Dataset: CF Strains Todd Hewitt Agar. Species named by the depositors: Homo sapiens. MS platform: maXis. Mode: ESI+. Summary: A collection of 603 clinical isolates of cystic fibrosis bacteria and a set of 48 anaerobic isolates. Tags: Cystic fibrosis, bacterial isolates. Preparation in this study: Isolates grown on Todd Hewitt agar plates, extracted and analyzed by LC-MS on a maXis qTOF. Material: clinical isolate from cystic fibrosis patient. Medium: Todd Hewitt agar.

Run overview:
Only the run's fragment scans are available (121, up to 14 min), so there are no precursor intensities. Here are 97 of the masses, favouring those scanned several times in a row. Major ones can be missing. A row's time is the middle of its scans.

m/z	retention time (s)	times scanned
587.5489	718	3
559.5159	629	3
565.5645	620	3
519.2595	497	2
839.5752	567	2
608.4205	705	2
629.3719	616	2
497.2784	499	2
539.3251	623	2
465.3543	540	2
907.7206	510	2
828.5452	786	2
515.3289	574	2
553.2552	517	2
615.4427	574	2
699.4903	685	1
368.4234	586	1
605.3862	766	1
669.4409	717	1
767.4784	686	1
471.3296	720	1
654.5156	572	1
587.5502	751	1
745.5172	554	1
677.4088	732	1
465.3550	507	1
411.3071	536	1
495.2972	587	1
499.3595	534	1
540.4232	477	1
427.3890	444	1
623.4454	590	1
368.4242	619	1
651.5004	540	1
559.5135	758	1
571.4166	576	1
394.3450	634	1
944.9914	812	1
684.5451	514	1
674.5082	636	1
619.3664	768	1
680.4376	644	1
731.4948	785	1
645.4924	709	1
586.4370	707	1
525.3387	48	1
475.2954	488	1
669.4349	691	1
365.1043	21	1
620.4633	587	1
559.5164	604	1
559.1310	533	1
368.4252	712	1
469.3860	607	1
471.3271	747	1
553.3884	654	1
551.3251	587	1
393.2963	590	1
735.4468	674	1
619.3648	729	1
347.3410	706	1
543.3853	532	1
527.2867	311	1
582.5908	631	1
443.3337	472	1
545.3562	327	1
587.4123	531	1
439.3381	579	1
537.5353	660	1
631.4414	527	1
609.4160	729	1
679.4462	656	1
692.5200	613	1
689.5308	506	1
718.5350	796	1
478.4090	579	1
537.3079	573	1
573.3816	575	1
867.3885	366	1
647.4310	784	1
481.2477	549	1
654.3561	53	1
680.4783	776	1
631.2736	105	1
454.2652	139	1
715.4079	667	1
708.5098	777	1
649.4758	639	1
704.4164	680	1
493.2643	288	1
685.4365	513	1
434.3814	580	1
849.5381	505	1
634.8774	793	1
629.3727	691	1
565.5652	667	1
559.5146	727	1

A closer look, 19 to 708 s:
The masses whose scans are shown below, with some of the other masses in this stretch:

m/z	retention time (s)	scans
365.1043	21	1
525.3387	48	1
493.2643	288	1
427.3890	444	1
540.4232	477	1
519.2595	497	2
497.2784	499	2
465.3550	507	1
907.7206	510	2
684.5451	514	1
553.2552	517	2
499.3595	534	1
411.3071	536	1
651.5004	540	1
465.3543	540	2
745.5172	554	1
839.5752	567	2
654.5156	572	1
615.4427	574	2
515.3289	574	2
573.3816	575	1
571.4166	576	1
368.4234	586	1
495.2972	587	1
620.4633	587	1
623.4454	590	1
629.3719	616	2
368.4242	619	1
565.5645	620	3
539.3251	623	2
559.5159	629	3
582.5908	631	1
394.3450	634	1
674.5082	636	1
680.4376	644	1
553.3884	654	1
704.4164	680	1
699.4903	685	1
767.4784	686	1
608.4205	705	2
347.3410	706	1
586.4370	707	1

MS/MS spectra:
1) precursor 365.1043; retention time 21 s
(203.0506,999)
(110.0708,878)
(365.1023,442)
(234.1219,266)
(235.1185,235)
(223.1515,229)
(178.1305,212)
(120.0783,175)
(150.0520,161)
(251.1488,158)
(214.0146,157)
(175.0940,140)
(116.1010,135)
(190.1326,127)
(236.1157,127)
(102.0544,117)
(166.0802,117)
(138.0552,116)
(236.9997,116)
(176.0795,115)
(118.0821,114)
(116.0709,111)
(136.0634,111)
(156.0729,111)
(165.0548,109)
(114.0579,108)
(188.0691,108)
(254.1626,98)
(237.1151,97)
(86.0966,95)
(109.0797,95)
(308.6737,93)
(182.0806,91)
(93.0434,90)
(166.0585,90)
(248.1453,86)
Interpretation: Precursor loses C6H10O5 to 203.0506. Tentative composition C12H22NaO11+. Another ion of the same compound would help confirm this.

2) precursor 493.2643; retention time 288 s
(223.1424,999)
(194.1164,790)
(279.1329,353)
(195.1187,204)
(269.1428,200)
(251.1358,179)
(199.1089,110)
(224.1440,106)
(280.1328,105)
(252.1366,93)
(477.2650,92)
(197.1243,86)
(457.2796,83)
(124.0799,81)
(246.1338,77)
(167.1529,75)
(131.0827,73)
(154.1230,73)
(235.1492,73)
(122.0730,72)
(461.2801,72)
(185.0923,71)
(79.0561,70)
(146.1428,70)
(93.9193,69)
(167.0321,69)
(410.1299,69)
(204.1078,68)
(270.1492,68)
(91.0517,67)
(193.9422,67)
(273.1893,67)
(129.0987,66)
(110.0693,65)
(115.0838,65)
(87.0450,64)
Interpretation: By mass alone: 154.1230 C9H16NO+, 87.0450 C4H7O2+. No confident formula. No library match.

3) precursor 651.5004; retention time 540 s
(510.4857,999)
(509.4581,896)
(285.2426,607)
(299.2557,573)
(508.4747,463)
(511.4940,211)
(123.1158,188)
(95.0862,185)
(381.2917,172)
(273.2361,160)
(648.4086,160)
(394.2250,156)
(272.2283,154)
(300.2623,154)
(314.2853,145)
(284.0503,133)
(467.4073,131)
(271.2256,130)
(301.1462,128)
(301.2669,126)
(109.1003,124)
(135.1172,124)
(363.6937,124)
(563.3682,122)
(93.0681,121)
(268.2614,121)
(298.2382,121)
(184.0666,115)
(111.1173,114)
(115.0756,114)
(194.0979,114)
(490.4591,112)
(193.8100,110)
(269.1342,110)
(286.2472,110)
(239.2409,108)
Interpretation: By mass alone: 135.1172 C10H15+, 111.1173 C8H15+, 95.0862 C7H11+. No confident formula. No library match.

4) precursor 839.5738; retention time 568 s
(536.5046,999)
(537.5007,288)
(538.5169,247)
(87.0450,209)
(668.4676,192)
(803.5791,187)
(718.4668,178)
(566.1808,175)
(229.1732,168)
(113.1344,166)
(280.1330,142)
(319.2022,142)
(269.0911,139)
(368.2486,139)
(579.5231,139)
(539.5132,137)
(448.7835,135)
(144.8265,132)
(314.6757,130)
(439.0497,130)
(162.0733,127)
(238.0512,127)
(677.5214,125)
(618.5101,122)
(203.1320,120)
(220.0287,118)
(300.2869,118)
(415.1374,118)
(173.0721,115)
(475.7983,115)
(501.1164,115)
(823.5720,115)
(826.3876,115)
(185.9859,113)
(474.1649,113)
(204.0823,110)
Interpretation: Precursor loses C6H10O5 to 677.5214. By mass alone: 87.0450 C4H7O2+. No confident formula. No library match.

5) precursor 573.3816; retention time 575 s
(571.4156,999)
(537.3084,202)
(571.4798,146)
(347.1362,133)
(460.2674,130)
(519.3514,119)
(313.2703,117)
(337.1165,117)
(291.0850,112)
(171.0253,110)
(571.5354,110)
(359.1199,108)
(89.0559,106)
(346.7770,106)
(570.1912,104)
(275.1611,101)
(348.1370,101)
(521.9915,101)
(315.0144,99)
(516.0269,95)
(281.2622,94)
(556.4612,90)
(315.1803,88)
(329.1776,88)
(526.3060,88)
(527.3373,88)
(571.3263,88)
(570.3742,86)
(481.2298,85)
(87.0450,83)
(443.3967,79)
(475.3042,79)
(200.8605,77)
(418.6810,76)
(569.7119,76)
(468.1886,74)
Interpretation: Precursor loses 3 H2O to 519.3514. By mass alone: 87.0450 C4H7O2+. No confident formula. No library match.

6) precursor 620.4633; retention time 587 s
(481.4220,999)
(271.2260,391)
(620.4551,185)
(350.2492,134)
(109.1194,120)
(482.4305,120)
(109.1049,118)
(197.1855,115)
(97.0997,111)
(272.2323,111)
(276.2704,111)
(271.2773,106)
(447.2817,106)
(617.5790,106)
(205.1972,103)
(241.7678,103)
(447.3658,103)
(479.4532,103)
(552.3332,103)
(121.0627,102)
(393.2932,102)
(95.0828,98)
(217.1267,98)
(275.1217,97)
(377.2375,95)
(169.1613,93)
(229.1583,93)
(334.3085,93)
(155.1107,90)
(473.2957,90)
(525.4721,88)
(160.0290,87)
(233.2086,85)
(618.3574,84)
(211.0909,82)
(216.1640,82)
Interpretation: Tentative composition C33H67NO7P+.

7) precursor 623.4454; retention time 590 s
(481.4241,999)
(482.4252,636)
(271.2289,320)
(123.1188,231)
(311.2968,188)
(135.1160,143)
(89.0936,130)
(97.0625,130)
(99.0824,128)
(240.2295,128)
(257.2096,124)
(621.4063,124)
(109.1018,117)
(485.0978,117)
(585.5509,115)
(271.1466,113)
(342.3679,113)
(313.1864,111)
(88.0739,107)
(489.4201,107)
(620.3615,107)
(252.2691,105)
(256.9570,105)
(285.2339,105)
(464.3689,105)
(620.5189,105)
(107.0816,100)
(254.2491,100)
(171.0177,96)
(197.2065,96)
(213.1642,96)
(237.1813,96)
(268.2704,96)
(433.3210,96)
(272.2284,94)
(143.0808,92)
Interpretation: Precursor loses C2H8NO4P to 482.4252. By mass alone: 135.1160 C10H15+, 109.1018 C8H13+. No confident formula. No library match.

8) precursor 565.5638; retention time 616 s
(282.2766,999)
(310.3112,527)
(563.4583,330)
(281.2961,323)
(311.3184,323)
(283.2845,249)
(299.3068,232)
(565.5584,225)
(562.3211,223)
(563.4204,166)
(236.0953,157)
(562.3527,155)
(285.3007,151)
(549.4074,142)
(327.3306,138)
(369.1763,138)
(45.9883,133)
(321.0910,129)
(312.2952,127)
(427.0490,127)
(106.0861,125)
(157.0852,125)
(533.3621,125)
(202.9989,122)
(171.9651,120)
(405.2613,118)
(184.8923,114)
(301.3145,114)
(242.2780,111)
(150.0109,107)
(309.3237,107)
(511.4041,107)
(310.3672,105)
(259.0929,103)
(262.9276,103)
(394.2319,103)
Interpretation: Tentative composition C36H73N2O2+. This scan alone may not settle the call.

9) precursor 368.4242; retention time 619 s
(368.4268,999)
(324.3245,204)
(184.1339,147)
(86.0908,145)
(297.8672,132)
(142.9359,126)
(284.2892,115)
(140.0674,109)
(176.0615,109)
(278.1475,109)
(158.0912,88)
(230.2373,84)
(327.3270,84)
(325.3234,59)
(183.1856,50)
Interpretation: Tentative composition C25H54N+. This scan alone may not settle the call.

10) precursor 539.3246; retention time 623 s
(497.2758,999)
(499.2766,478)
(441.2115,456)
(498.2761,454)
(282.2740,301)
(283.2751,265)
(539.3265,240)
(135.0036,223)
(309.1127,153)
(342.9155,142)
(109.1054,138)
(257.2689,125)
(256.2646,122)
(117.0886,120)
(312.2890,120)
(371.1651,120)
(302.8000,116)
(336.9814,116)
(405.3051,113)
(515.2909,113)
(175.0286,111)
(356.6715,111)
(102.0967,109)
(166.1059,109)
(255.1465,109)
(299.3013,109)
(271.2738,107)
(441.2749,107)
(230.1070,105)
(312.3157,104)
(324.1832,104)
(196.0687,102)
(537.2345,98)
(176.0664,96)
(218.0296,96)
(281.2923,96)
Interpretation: Precursor loses C3H6 to 497.2758. Ion formula C31H49NaO4P+; adduct and structure open. Another ion of the same compound would help confirm this. Much of the strong signal is not assigned to this ion.

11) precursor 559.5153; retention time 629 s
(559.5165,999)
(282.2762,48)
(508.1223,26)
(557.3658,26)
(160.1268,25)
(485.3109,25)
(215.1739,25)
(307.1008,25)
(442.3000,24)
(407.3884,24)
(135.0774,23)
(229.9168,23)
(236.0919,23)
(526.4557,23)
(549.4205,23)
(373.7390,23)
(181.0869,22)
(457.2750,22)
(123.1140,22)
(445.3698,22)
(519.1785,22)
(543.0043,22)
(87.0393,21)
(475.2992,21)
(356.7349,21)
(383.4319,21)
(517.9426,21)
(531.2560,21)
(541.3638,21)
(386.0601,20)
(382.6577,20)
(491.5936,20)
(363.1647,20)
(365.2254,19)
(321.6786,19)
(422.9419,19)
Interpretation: Tentative composition C34H68N2NaO2+. Another ion of the same compound would help confirm this.

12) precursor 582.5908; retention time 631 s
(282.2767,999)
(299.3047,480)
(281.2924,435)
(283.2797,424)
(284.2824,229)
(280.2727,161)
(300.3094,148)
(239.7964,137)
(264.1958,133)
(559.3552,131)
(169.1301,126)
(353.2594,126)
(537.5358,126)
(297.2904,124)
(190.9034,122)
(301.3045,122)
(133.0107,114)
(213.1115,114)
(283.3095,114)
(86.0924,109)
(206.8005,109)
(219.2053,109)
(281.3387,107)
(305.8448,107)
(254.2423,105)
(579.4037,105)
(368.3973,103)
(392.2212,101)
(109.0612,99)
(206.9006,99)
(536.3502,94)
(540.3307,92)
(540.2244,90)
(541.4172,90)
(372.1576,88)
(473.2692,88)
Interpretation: Tentative composition C36H76N3O2+. Another ion of the same compound would help confirm this.

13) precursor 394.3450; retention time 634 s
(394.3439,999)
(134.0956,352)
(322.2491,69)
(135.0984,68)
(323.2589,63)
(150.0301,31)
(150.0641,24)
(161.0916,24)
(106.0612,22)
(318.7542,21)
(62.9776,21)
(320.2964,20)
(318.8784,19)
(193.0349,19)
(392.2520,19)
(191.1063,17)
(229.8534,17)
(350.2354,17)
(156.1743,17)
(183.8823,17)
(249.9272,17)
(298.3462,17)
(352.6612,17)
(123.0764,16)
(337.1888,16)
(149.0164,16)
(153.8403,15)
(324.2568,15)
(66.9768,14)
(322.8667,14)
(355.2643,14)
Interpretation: C28H44N+; most likely C28H43N as [M+H]+. No structure assigned. This scan alone may not settle the call.

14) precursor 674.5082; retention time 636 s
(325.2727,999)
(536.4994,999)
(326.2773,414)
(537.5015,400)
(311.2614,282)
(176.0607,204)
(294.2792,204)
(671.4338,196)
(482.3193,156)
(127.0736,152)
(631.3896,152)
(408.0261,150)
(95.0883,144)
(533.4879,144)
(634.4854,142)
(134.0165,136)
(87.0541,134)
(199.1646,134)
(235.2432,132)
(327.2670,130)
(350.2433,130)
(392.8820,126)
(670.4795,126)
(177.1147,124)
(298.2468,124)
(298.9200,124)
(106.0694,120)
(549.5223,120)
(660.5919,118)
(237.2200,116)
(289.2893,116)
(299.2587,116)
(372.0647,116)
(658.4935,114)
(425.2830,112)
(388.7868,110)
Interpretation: Precursor loses C2H8NO4P to 533.4879. By mass alone: 87.0541 C3H7N2O+. No confident formula. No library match.

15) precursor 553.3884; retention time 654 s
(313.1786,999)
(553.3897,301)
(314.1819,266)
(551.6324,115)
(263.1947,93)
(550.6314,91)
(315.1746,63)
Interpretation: Tentative composition C30H58NaO5S+.
Ranked candidates for C30H58O5S [M+Na]+:
Didodecyl 3,3'-sulphinylbispropionate, CCCCCCCCCCCCOC(=O)CC[S+]([O-])CCC(=O)OCCCCCCCCCCCC 37%
other 63%

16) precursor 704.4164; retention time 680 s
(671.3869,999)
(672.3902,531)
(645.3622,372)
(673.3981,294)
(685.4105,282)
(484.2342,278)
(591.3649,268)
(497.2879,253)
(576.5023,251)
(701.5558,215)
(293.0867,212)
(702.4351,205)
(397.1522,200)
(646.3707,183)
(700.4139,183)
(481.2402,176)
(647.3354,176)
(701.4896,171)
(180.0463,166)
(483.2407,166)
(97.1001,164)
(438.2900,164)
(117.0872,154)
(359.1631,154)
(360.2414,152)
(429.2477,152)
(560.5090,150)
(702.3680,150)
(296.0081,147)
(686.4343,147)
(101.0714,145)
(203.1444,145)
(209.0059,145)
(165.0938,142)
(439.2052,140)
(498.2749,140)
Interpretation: Precursor loses CH4O to 672.3902. By mass alone: 101.0714 C4H9N2O+, 97.1001 C7H13+. No confident formula. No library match.

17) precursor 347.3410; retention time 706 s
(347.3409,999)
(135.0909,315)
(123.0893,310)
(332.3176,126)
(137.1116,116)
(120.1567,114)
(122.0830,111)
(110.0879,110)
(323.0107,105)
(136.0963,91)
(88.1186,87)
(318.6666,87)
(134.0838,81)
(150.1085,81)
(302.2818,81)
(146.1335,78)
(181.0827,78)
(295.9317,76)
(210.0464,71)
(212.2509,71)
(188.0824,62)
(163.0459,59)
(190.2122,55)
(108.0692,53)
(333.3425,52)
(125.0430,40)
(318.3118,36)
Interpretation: Precursor loses C2H7N to 302.2818. By mass alone: 135.0909 C8H11N2+. No confident formula. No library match.

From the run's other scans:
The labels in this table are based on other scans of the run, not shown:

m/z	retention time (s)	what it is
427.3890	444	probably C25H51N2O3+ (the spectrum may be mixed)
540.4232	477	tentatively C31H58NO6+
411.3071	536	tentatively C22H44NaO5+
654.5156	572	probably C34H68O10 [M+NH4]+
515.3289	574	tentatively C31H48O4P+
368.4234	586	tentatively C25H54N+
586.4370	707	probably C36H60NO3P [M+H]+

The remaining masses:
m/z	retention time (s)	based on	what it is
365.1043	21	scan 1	tentatively C12H22NaO11+
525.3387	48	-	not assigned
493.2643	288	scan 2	not assigned
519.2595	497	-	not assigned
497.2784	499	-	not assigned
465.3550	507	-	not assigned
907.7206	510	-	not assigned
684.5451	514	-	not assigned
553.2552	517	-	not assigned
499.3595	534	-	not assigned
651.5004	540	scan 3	not assigned
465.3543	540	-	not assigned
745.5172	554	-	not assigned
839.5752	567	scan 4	not assigned
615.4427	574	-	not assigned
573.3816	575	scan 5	not assigned
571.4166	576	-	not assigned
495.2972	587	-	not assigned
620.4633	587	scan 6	tentatively C33H67NO7P+
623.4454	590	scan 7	not assigned
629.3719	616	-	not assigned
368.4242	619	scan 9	tentatively C25H54N+
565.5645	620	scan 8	tentatively C36H73N2O2+
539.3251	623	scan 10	probably C31H49NaO4P+ (the spectrum may be mixed)
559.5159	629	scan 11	tentatively C34H68N2NaO2+
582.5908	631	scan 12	tentatively C36H76N3O2+
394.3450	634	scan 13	probably C28H43N [M+H]+
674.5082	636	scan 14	not assigned
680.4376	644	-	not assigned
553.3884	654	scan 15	tentatively C30H58NaO5S+
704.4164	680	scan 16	not assigned
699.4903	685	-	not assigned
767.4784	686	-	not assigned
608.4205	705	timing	probably [M+Na]+ of the molecule that gives 586.4370 (C36H60NO3P)
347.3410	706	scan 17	not assigned

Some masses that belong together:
- At 707 s, 2 masses probably come from one molecule, C36H60NO3P: 586.4370 [M+H]+ and 608.4205 [M+Na]+.